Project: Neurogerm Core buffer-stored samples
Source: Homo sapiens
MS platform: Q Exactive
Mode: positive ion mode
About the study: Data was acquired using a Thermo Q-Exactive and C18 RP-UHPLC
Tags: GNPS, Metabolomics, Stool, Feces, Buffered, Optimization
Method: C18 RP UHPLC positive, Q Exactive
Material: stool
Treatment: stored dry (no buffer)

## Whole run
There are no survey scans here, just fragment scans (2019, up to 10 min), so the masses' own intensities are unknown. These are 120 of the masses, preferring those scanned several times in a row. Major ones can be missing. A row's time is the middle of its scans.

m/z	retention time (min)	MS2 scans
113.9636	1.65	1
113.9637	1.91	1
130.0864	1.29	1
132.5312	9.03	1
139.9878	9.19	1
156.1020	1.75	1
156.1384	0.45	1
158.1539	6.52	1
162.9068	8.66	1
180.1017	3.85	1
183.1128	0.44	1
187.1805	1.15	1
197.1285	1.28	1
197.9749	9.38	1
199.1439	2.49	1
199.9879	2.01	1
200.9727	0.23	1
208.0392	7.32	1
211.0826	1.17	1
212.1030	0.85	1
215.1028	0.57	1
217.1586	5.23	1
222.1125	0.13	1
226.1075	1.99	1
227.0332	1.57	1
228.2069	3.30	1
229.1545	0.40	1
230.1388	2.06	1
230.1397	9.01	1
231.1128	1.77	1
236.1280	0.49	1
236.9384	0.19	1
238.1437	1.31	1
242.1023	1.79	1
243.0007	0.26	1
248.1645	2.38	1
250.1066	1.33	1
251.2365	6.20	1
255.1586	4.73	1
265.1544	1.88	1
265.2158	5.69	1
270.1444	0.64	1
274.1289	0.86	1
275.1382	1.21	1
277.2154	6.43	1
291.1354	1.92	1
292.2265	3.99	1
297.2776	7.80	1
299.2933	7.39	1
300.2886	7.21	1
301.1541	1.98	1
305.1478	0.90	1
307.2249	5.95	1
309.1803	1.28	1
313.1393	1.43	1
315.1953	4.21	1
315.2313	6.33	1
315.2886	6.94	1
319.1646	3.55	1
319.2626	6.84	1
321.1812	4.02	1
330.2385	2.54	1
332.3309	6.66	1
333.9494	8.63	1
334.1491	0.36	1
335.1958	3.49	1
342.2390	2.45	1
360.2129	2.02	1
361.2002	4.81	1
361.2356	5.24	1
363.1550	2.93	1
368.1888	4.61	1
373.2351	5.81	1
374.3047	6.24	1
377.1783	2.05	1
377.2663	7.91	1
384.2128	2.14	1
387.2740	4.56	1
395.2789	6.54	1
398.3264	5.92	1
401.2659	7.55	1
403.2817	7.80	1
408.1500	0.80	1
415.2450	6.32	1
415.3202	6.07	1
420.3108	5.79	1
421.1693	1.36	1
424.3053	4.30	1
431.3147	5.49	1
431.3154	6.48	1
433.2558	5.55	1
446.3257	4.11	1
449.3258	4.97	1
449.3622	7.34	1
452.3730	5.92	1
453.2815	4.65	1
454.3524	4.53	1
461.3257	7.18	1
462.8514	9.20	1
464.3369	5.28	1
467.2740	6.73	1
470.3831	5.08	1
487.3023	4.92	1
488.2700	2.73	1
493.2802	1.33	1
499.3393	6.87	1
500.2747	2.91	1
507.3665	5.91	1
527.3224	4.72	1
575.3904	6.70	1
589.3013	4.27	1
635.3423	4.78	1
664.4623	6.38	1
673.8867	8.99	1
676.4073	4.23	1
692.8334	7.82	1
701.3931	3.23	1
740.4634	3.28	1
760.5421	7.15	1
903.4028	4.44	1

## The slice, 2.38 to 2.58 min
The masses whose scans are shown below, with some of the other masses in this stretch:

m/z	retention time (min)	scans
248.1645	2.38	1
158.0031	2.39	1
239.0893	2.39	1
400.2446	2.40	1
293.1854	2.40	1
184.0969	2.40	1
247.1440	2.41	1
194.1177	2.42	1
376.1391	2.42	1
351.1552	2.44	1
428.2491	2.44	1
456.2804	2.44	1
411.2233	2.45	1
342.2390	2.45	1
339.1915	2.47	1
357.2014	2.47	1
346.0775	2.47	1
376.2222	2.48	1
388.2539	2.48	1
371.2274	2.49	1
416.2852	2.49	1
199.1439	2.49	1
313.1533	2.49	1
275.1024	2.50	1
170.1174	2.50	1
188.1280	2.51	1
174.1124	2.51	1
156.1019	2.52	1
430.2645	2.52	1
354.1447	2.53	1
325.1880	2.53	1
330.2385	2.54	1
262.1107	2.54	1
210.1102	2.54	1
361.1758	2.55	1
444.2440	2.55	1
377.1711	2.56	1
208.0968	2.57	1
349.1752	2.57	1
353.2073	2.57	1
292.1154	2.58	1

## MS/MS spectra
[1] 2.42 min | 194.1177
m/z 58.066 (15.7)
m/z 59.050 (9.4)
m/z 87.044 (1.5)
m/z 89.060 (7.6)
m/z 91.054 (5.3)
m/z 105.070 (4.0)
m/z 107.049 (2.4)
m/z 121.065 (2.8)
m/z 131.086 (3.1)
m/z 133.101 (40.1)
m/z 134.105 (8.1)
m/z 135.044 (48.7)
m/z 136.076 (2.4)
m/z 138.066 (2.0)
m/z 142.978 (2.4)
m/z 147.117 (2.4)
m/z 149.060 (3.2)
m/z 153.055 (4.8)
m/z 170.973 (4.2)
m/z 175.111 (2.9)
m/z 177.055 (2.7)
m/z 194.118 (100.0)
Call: Ion formula C11H16NO2+; adduct and structure open. (p = 1.00).
Peak assignments:
194.118 C11H16NO2+ (precursor)
149.060 C9H9O2+ (loss of C2H7N)
136.076 C8H10NO+ (loss of C3H6O)
135.044 C8H7O2+ (loss of C3H9N)
133.101 C10H13+ (loss of CH3NO2)
131.086 C10H11+ (loss of CH5NO2)
121.065 C8H9O+ (loss of C3H7NO)
107.049 C7H7O+ (loss of C4H9NO)
105.070 C8H9+ (loss of C3H7NO2)
91.054 C7H7+
59.050 C3H7O+
58.066 C3H8N+

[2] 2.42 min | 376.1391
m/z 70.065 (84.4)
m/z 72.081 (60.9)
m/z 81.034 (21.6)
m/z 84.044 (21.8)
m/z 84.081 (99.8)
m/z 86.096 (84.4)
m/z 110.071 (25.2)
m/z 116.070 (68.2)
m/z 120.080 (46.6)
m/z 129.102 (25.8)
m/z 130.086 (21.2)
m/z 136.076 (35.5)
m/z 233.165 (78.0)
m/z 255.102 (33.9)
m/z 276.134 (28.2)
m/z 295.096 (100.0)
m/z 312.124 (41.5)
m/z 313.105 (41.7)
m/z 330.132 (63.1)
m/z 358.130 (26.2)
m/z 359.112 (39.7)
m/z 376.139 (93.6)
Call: Ion formula C19H22NO7+; adduct and structure open. (p = 0.98).
Peak assignments:
376.139 C19H22NO7+ (precursor)
359.112 C19H19O7+ (loss of NH3)
358.130 C19H20NO6+ (loss of H2O)
330.132 C18H20NO5+ (loss of CH2O2)
312.124 C18H18NO4+ (loss of CH2O2 + H2O)
295.096 C18H15O4+
255.102 C16H15O3+
136.076 C8H10NO+
130.086 C6H12NO2+
120.080 C8H10N+
116.070 C5H10NO2+
86.096 C5H12N+
84.081 C5H10N+
84.044 C4H6NO+
81.034 C5H5O+
72.081 C4H10N+
70.065 C4H8N+

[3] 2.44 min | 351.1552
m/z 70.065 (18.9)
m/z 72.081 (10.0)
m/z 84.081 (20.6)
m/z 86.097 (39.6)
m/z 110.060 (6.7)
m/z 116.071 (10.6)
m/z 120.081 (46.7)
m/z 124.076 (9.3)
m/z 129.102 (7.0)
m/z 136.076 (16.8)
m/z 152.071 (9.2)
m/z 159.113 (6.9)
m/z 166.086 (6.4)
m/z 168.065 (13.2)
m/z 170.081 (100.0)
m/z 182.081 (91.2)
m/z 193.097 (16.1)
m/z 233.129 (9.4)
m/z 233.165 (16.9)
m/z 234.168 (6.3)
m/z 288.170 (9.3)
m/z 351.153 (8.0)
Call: Ion formula probably C17H23N2O6+. The call may need more than this one scan. (p = 0.61).
Peak assignments:
351.153 C17H23N2O6+ (precursor)
233.165 C14H21N2O+
233.129 C13H17N2O2+
193.097 C10H13N2O2+
182.081 C9H12NO3+
170.081 C8H12NO3+
168.065 C8H10NO3+
166.086 C9H12NO2+
159.113 C7H15N2O2+
152.071 C8H10NO2+
136.076 C8H10NO+
129.102 C6H13N2O+
124.076 C7H10NO+
120.081 C8H10N+
116.071 C5H10NO2+
110.060 C6H8NO+
86.097 C5H12N+
84.081 C5H10N+
72.081 C4H10N+
70.065 C4H8N+

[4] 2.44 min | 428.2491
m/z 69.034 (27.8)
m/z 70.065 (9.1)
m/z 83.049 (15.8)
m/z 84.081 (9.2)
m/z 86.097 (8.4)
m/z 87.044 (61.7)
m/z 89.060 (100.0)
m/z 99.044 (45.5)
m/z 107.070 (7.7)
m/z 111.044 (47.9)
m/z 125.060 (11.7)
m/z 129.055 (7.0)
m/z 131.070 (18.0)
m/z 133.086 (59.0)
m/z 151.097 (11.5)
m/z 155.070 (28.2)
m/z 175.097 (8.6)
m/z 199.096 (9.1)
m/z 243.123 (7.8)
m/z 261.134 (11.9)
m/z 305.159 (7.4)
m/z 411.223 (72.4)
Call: Ion C18H38NO10+, likely [M+NH4]+ of C18H34O10; structure open. (p = 0.97).
Peak assignments:
411.223 C18H35O10+ (loss of NH3)
199.096 C10H15O4+
175.097 C8H15O4+
155.070 C8H11O3+
151.097 C6H15O4+
133.086 C6H13O3+
131.070 C6H11O3+
129.055 C6H9O3+
125.060 C7H9O2+
111.044 C6H7O2+
107.070 C4H11O3+
99.044 C5H7O2+
89.060 C4H9O2+
87.044 C4H7O2+
83.049 C5H7O+
69.034 C4H5O+

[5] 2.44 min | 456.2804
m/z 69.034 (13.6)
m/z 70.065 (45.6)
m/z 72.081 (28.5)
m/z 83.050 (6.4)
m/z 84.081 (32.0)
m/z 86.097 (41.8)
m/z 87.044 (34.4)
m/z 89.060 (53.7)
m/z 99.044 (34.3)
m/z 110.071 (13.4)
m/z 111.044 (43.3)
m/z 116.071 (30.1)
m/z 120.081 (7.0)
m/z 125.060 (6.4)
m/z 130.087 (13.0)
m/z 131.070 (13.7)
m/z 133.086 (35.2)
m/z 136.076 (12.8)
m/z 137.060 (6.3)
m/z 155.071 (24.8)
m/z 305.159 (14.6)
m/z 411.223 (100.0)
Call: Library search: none. Formula candidates: C20H42NO10+, score 0.53. Under C20H42NO10+: fragments: 411.223 C18H35O10+, 155.071 C8H11O3+, 137.060 C8H9O2+, 133.086 C6H13O3+, 131.070 C6H11O3+, 125.060 C7H9O2+, 111.044 C6H7O2+, 99.044 C5H7O2+, 89.060 C4H9O2+, 87.044 C4H7O2+, 83.050 C5H7O+, 69.034 C4H5O+. Precursor loses C2H7N to 411.223.

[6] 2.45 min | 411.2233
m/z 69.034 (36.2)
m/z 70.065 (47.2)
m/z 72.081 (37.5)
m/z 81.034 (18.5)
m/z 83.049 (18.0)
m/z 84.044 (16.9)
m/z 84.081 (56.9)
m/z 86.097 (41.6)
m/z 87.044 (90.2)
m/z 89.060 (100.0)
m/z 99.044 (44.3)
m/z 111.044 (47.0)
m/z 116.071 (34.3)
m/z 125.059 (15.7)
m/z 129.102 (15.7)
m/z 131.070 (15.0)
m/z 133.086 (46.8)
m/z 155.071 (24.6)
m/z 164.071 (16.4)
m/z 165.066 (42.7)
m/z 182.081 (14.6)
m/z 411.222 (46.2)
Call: Comes out with scan 4, and together they fit one molecule, C18H34O10, as [M+NH4]+ there and [M+H]+ here. Going by this scan only: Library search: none. Formula candidates: C19H31N4O6+, score 0.19. Fragments with one fitting formula: 155.071 C8H11O3+, 133.086 C6H13O3+, 116.071 C5H10NO2+, 111.044 C6H7O2+, 89.060 C4H9O2+, 87.044 C4H7O2+, 86.097 C5H12N+, 84.081 C5H10N+, 84.044 C4H6NO+, 81.034 C5H5O+, 72.081 C4H10N+, 70.065 C4H8N+, 69.034 C4H5O+. Possible markers: 133.086 (polyethylene glycol unit), 89.060 (polyethylene glycol unit), 86.097 (leucine or isoleucine immonium).

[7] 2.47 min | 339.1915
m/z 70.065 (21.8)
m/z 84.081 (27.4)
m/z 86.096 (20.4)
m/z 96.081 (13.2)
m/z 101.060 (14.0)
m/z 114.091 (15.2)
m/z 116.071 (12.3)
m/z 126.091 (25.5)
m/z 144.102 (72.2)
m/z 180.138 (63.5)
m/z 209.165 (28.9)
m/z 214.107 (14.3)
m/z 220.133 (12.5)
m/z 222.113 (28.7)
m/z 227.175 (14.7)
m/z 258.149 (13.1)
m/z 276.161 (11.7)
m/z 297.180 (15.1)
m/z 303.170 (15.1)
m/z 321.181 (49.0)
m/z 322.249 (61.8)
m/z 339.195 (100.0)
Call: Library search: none. Formula: undetermined. Precursor loses H2O to 321.181, 2 H2O to 303.170. Fragments with one fitting formula: 144.102 C7H14NO2+, 126.091 C7H12NO+, 116.071 C5H10NO2+, 114.091 C6H12NO+, 96.081 C6H10N+, 86.096 C5H12N+, 84.081 C5H10N+, 70.065 C4H8N+. Possible markers: 86.096 (leucine or isoleucine immonium), 84.081 (lysine or pipecolate immonium), 70.065 (proline immonium).

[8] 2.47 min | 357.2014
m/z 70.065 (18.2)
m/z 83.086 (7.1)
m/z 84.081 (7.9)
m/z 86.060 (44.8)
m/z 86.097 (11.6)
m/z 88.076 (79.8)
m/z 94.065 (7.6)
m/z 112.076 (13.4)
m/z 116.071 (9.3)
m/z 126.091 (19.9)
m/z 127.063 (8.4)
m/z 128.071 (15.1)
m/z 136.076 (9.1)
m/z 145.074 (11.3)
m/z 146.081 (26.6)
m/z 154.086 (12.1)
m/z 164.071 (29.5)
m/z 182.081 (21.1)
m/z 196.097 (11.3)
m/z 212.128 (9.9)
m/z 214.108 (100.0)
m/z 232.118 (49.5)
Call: Ion formula C17H29N2O6+; adduct and structure open. Another ion of the same compound would help confirm this. (p = 0.92).
Peak assignments:
232.118 C10H18NO5+
214.108 C10H16NO4+
212.128 C11H18NO3+
196.097 C10H14NO3+
182.081 C9H12NO3+
164.071 C9H10NO2+
154.086 C8H12NO2+
146.081 C6H12NO3+
136.076 C8H10NO+
128.071 C6H10NO2+
126.091 C7H12NO+
116.071 C5H10NO2+
112.076 C6H10NO+
94.065 C6H8N+
88.076 C4H10NO+
86.097 C5H12N+
86.060 C4H8NO+
84.081 C5H10N+
83.086 C6H11+
70.065 C4H8N+

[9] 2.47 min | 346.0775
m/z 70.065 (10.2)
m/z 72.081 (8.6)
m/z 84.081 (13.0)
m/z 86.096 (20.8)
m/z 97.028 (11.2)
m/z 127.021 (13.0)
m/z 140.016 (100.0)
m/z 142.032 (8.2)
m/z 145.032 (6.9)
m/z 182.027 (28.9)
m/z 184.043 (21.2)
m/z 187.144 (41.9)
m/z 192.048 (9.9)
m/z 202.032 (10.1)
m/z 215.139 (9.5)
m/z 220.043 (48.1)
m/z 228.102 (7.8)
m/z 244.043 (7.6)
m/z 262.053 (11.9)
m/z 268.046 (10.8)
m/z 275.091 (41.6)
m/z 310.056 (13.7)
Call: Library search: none. Formula: undetermined. Precursor loses 2 H2O to 310.056. Fragments with one fitting formula: 86.096 C5H12N+, 84.081 C5H10N+, 72.081 C4H10N+, 70.065 C4H8N+. Possible markers: 86.096 (leucine or isoleucine immonium).

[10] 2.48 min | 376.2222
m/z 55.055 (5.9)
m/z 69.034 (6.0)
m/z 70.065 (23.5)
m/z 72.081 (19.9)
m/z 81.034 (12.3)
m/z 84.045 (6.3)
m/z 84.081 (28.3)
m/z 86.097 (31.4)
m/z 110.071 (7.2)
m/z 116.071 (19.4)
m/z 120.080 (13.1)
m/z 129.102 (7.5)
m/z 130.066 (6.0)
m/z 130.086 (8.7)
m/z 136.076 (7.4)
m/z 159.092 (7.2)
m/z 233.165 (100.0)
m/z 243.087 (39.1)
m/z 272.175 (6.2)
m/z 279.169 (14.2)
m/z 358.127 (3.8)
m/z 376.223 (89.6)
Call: Ion C20H30N3O4+, likely [M+H]+ of C20H29N3O4; structure open. (p = 0.81).
Structure candidates for C20H29N3O4 [M+H]+, most likely first:
Phe-Ile-Pro, CCC(C)C(NC(=O)C(N)Cc1ccccc1)C(=O)N1CCCC1C(=O)O, p=5%
Leu-Phe-Pro, CC(C)CC(N)C(=O)NC(Cc1ccccc1)C(=O)N1CCCC1C(=O)O, p=4%
Phe-Leu-Pro, CC(C)CC(NC(=O)C(N)Cc1ccccc1)C(=O)N1CCCC1C(=O)O, p=4%
Ile-Phe-Pro, CCC(C)C(N)C(=O)NC(Cc1ccccc1)C(=O)N1CCCC1C(=O)O, p=4%
something else, p=83%
Peak assignments:
376.223 C20H30N3O4+ (precursor)
279.169 C15H23N2O3+ (loss of C5H7NO)
272.175 C16H22N3O+
233.165 C14H21N2O+
159.092 C10H11N2+
136.076 C8H10NO+
130.086 C6H12NO2+
130.066 C9H8N+
129.102 C6H13N2O+
120.080 C8H10N+
116.071 C5H10NO2+
110.071 C5H8N3+
86.097 C5H12N+
84.081 C5H10N+
84.045 C4H6NO+
81.034 C5H5O+
72.081 C4H10N+
70.065 C4H8N+
69.034 C4H5O+
55.055 C4H7+

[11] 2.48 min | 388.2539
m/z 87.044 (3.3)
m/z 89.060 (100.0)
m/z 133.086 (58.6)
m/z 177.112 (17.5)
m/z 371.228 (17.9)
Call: Octaethylene glycol, OCCOCCOCCOCCOCCOCCOCCOCCO; C16H34O9, [M+NH4]+. No standard was run. (p = 0.91). Likely class: Organooxygen compounds.
Structure candidates for C16H34O9 [M+NH4]+, most likely first:
Octaethylene glycol, OCCOCCOCCOCCOCCOCCOCCOCCO, p=91%
something else, p=9%
Peak assignments:
371.228 C16H35O9+ (loss of NH3)
177.112 C8H17O4+ from *CCOCCOCCOCCO
133.086 C6H13O3+ from *CCOCCOCCO
89.060 C4H9O2+ from *CCOCCO

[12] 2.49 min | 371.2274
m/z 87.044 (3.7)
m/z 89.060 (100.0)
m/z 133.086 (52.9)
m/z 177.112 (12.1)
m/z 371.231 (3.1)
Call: Elutes with scan 11, and the two masses fit one molecule, C16H34O9, as [M+NH4]+ there and [M+H]+ here. Octaethylene glycol, OCCOCCOCCOCCOCCOCCOCCOCCO; C16H34O9, [M+H]+. No standard was run. (p = 0.92). Likely class: Organooxygen compounds.
Structure candidates for C16H34O9 [M+H]+, most likely first:
Octaethylene glycol, OCCOCCOCCOCCOCCOCCOCCOCCO, p=92%
something else, p=8%
Peak assignments:
371.231 C16H35O9+ (precursor)
177.112 C8H17O4+ from *CCOCCOCCOCCO
133.086 C6H13O3+ from *CCOCCOCCO
89.060 C4H9O2+ from *CCOCCO

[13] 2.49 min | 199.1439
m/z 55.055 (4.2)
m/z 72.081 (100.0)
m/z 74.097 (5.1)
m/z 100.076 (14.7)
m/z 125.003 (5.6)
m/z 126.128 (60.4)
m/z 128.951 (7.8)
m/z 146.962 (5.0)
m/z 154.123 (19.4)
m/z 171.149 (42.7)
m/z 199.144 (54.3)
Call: Ion formula C10H19N2O2+; adduct and structure open. (p = 1.00).
Peak assignments:
199.144 C10H19N2O2+ (precursor)
171.149 C9H19N2O+ (loss of CO)
154.123 C9H16NO+ (loss of CH3NO)
126.128 C8H16N+ (loss of C2H3NO2)
100.076 C5H10NO+ (loss of C5H9NO)
74.097 C4H12N+
72.081 C4H10N+
55.055 C4H7+

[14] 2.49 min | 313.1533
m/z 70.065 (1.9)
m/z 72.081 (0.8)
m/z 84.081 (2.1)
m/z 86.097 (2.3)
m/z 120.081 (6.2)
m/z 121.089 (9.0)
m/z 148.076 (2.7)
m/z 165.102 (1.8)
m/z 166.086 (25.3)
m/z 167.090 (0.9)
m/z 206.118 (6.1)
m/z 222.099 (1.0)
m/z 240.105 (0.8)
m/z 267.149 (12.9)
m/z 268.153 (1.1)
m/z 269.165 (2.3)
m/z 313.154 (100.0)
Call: Ion C18H21N2O3+, likely [M+H]+ of C18H20N2O3; structure open. (p = 0.97).
Structure candidates for C18H20N2O3 [M+H]+, most likely first:
Phe-Phe, NC(Cc1ccccc1)C(=O)NC(Cc1ccccc1)C(=O)O, p=29%
something else, p=71%
Peak assignments:
313.154 C18H21N2O3+ (precursor)
269.165 C17H21N2O+ (loss of CO2)
267.149 C17H19N2O+ (loss of CH2O2)
206.118 C12H16NO2+
166.086 C9H12NO2+
165.102 C9H13N2O+
148.076 C9H10NO+
121.089 C8H11N+•
120.081 C8H10N+
86.097 C5H12N+
84.081 C5H10N+
70.065 C4H8N+

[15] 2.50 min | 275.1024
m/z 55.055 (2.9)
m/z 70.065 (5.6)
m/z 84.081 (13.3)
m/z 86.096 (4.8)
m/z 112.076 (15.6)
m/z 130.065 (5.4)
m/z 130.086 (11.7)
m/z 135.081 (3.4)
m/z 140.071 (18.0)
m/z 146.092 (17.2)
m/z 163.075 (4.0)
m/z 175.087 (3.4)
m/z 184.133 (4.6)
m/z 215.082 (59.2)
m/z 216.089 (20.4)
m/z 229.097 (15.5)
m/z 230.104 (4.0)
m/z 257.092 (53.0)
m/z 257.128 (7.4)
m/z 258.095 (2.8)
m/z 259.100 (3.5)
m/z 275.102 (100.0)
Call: Ion C14H15N2O4+, likely [M+H]+ of C14H14N2O4; structure open. (p = 0.87).
Peak assignments:
275.102 C14H15N2O4+ (precursor)
257.092 C14H13N2O3+ (loss of H2O)
229.097 C13H13N2O2+ (loss of CH2O2)
216.089 C12H12N2O2+•
215.082 C12H11N2O2+ (loss of C2H4O2)
175.087 C10H11N2O+
163.075 C10H11O2+
140.071 C7H10NO2+
135.081 C9H11O+
130.065 C9H8N+
112.076 C6H10NO+
84.081 C5H10N+
70.065 C4H8N+
55.055 C4H7+

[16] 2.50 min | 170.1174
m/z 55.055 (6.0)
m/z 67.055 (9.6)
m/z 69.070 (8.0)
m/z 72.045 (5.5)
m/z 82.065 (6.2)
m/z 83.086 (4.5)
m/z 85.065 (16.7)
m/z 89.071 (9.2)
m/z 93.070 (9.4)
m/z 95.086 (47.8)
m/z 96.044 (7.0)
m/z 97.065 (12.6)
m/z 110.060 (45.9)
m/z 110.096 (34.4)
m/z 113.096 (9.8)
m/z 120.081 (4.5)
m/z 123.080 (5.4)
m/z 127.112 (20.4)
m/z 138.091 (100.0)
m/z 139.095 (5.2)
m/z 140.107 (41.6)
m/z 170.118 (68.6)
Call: Ion C9H16NO2+, likely [M+H]+ of C9H15NO2; structure open. (p = 0.84).
Peak assignments:
170.118 C9H16NO2+ (precursor)
140.107 C8H14NO+ (loss of CH2O)
138.091 C8H12NO+ (loss of CH4O)
127.112 C8H15O+ (loss of HNCO)
123.080 C8H11O+ (loss of CH5NO)
120.081 C8H10N+
113.096 C7H13O+ (loss of C2H3NO)
110.096 C7H12N+ (loss of C2H4O2)
110.060 C6H8NO+ (loss of C3H8O)
97.065 C6H9O+ (loss of C3H7NO)
96.044 C5H6NO+ (loss of C4H10O)
95.086 C7H11+ (loss of C2H5NO2)
93.070 C7H9+ (loss of C2H7NO2)
85.065 C5H9O+ (loss of C4H7NO)
83.086 C6H11+ (loss of C3H5NO2)
82.065 C5H8N+ (loss of C4H8O2)
72.045 C3H6NO+ (loss of C6H10O)
69.070 C5H9+
67.055 C5H7+
55.055 C4H7+

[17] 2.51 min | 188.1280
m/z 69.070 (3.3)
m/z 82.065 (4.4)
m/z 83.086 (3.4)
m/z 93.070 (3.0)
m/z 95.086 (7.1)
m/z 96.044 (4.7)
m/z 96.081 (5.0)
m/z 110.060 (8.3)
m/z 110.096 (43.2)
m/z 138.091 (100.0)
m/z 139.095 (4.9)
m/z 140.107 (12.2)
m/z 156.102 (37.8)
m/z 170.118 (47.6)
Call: Ion C9H18NO3+, likely [M+H]+ of C9H17NO3; structure open. (p = 0.99).
Peak assignments:
170.118 C9H16NO2+ (loss of H2O)
156.102 C8H14NO2+ (loss of CH4O)
140.107 C8H14NO+ (loss of CH4O2)
138.091 C8H12NO+
110.096 C7H12N+ (loss of C2H6O3)
110.060 C6H8NO+
96.081 C6H10N+ (loss of C3H8O3)
96.044 C5H6NO+
95.086 C7H11+ (loss of C2H7NO3)
82.065 C5H8N+

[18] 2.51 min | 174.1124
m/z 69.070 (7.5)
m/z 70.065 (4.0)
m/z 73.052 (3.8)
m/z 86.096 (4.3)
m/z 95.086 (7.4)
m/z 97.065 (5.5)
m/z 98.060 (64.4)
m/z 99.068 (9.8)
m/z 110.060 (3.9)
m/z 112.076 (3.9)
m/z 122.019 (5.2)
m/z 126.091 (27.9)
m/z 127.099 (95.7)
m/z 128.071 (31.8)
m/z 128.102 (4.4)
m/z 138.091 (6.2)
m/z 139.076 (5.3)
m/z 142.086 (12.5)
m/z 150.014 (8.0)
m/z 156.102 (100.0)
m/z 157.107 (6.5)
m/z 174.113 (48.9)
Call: Ion C8H16NO3+, likely [M+H]+ of C8H15NO3; structure open. (p = 0.82).
Peak assignments:
174.113 C8H16NO3+ (precursor)
156.102 C8H14NO2+ (loss of H2O)
142.086 C7H12NO2+ (loss of CH4O)
139.076 C8H11O2+ (loss of H2O + NH3)
138.091 C8H12NO+ (loss of 2 H2O)
128.071 C6H10NO2+ (loss of C2H6O)
126.091 C7H12NO+ (loss of CH4O2)
98.060 C5H8NO+ (loss of C3H8O2)
97.065 C6H9O+ (loss of C2H7NO2)
95.086 C7H11+ (loss of CH5NO3)
86.096 C5H12N+ (loss of C3H4O3)
70.065 C4H8N+
69.070 C5H9+

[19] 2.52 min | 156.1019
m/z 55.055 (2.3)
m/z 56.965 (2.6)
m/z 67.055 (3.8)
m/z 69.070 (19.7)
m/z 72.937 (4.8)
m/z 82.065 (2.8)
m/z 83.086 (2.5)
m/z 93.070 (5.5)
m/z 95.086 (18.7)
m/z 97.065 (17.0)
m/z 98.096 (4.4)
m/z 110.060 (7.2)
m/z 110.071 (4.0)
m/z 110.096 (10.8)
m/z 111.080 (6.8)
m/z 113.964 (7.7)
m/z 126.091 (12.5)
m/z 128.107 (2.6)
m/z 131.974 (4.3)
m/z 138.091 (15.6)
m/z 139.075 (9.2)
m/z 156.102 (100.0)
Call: Comes out with scan 18, and together they fit one molecule, C8H15NO3, as [M+H]+ there and [M+H-H2O]+ here. That would make the ion C8H14NO2+.
Peak assignments:
156.102 C8H14NO2+ (precursor)
139.075 C8H11O2+ (loss of NH3)
138.091 C8H12NO+ (loss of H2O)
128.107 C7H14NO+ (loss of CO)
126.091 C7H12NO+ (loss of CH2O)
111.080 C7H11O+ (loss of CH3NO)
110.096 C7H12N+ (loss of CH2O2)
110.060 C6H8NO+ (loss of C2H6O)
98.096 C6H12N+ (loss of C2H2O2)
97.065 C6H9O+ (loss of C2H5NO)
95.086 C7H11+ (loss of CH3NO2)
93.070 C7H9+ (loss of CH5NO2)
83.086 C6H11+ (loss of C2H3NO2)
82.065 C5H8N+ (loss of C3H6O2)
69.070 C5H9+ (loss of C3H5NO2)
67.055 C5H7+ (loss of C3H7NO2)
55.055 C4H7+

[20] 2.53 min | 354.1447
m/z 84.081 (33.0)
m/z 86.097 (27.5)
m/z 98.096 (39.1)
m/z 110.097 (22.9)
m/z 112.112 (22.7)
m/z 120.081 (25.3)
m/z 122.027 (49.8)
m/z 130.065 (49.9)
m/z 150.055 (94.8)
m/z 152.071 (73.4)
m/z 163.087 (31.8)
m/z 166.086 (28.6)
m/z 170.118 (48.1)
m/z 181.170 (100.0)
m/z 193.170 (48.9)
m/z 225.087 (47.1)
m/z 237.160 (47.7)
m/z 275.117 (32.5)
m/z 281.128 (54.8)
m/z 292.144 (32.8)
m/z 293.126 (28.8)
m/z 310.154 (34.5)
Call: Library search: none. Formula: undetermined. Precursor loses CO2 to 310.154. Fragments with one fitting formula: 130.065 C9H8N+, 120.081 C8H10N+, 112.112 C7H14N+, 110.097 C7H12N+, 98.096 C6H12N+, 86.097 C5H12N+, 84.081 C5H10N+. Possible markers: 130.065 (indole methylene), 120.081 (phenylalanine immonium), 86.097 (leucine or isoleucine immonium).

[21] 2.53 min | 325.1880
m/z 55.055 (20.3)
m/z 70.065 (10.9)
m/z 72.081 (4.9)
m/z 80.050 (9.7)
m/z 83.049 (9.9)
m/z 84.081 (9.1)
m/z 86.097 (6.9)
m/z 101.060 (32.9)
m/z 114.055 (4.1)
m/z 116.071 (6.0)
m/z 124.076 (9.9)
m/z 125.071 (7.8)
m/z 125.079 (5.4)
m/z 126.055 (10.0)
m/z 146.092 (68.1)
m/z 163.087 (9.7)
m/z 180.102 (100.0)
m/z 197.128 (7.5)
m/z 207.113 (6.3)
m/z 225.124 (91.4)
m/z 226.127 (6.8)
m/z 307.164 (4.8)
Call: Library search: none. Formula: undetermined. Fragments with one fitting formula: 126.055 C6H8NO2+, 116.071 C5H10NO2+, 101.060 C5H9O2+, 86.097 C5H12N+, 84.081 C5H10N+, 80.050 C5H6N+, 70.065 C4H8N+, 55.055 C4H7+.

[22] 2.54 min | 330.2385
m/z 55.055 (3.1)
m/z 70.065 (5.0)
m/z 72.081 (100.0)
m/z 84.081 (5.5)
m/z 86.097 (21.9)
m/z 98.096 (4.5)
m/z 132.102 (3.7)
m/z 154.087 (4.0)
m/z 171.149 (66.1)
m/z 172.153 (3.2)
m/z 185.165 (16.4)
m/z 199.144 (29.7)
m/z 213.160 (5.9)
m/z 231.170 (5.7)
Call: Ion C16H32N3O4+, likely [M+H]+ of C16H31N3O4; structure open. (p = 0.98).
Structure candidates for C16H31N3O4 [M+H]+, most likely first:
Val-Val-Leu, CC(C)CC(NC(=O)C(NC(=O)C(N)C(C)C)C(C)C)C(=O)O, p=29%
Val-Val-Ile, CCC(C)C(NC(=O)C(NC(=O)C(N)C(C)C)C(C)C)C(=O)O, p=18%
something else, p=53%
Peak assignments:
231.170 C11H23N2O3+ (loss of C5H9NO)
213.160 C11H21N2O2+
199.144 C10H19N2O2+
185.165 C10H21N2O+
171.149 C9H19N2O+
98.096 C6H12N+
86.097 C5H12N+
84.081 C5H10N+
72.081 C4H10N+
70.065 C4H8N+

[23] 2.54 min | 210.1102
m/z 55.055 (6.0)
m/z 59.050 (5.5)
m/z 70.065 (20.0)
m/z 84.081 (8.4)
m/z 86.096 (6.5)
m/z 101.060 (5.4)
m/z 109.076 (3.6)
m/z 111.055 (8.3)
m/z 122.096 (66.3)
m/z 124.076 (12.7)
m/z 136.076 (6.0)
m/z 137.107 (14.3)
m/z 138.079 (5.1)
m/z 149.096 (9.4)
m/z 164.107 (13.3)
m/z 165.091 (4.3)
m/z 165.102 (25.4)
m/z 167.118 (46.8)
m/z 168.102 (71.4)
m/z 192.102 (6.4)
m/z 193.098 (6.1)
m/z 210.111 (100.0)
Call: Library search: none. Formula: undetermined. Fragments with one fitting formula: 165.102 C9H13N2O+, 137.107 C8H13N2+, 136.076 C8H10NO+, 101.060 C5H9O2+, 86.096 C5H12N+, 84.081 C5H10N+, 70.065 C4H8N+, 59.050 C3H7O+, 55.055 C4H7+. Possible markers: 70.065 (proline immonium).

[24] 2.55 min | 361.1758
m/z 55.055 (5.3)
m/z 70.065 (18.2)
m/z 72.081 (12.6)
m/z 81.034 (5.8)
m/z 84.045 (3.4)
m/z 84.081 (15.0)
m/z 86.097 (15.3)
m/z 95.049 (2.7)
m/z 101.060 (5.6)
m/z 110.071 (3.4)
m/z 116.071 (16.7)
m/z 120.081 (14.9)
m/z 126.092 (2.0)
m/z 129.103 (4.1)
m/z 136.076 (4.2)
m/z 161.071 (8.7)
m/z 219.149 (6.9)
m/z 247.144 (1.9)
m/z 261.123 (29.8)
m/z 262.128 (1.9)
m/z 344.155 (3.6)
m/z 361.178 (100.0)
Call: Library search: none. Formula candidates: C19H25N2O5+, score 0.79. Top candidate: [M+H]+ of C19H24N2O5. Under C19H25N2O5+: assigned ions: 261.123 C14H17N2O3+, 247.144 C14H19N2O2+, 219.149 C13H19N2O+, 161.071 C9H9N2O+, 136.076 C8H10NO+, 129.103 C6H13N2O+, 126.092 C7H12NO+, 120.081 C8H10N+, 116.071 C5H10NO2+, 101.060 C5H9O2+, 95.049 C6H7O+, 86.097 C5H12N+, 84.081 C5H10N+, 84.045 C4H6NO+, 81.034 C5H5O+, 72.081 C4H10N+, 70.065 C4H8N+, 55.055 C4H7+.

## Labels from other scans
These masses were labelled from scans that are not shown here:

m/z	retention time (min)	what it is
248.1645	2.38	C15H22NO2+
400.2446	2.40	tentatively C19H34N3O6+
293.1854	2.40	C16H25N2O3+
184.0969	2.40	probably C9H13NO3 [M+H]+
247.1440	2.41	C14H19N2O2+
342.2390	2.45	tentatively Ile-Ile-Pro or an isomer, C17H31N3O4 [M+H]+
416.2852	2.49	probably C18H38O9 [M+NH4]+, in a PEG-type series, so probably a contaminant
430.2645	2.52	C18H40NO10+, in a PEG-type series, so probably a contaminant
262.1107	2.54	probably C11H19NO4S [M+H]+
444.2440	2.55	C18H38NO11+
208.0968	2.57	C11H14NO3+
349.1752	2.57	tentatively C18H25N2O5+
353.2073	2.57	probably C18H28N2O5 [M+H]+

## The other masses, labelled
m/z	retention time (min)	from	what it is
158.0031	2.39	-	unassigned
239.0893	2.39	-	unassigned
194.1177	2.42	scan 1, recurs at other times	C11H16NO2+ (perhaps background, or a peak's tail)
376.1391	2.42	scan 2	C19H22NO7+
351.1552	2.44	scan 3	tentatively C17H23N2O6+
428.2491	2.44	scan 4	probably C18H34O10 [M+NH4]+, in a PEG-type series, so probably a contaminant
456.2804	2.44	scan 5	unassigned
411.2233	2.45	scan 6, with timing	probably [M+H]+ of the molecule that gives 428.2491 (C18H34O10), in a PEG-type series, so probably a contaminant
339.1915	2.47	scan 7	unassigned
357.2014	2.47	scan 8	probably C17H29N2O6+
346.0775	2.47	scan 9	unassigned
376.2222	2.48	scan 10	probably C20H29N3O4 [M+H]+
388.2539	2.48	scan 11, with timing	probably [M+NH4]+ of the molecule that gives 371.2274 (Octaethylene glycol), usually a lab contaminant
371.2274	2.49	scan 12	Octaethylene glycol, C16H34O9 [M+H]+, usually a lab contaminant
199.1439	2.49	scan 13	C10H19N2O2+
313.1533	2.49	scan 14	probably C18H20N2O3 [M+H]+
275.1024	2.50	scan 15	probably C14H14N2O4 [M+H]+
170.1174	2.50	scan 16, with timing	probably [M+H-H2O]+ of the molecule that gives 188.1280 (C9H17NO3)
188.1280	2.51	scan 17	probably C9H17NO3 [M+H]+
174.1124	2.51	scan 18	probably C8H15NO3 [M+H]+
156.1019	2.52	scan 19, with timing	probably [M+H-H2O]+ of the molecule that gives 174.1124 (C8H15NO3)
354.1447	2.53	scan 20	unassigned
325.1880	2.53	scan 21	unassigned
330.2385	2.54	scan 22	probably C16H31N3O4 [M+H]+
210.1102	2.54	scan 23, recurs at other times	unassigned (perhaps background, or a peak's tail)
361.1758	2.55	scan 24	unassigned
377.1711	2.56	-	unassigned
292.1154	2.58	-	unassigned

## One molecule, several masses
- At 2.44 min, 2 masses probably come from one molecule, C18H34O10, in a PEG-type series, so probably a contaminant: 428.2491 [M+NH4]+ and 411.2233 [M+H]+.
- At 2.49 min, 2 masses probably come from one molecule, Octaethylene glycol (C16H34O9), usually a lab contaminant: 371.2274 [M+H]+ and 388.2539 [M+NH4]+.
- At 2.51 min, 2 masses probably come from one molecule, C9H17NO3: 188.1280 [M+H]+ and 170.1174 [M+H-H2O]+.
- At 2.51 min, 2 masses probably come from one molecule, C8H15NO3: 174.1124 [M+H]+ and 156.1019 [M+H-H2O]+.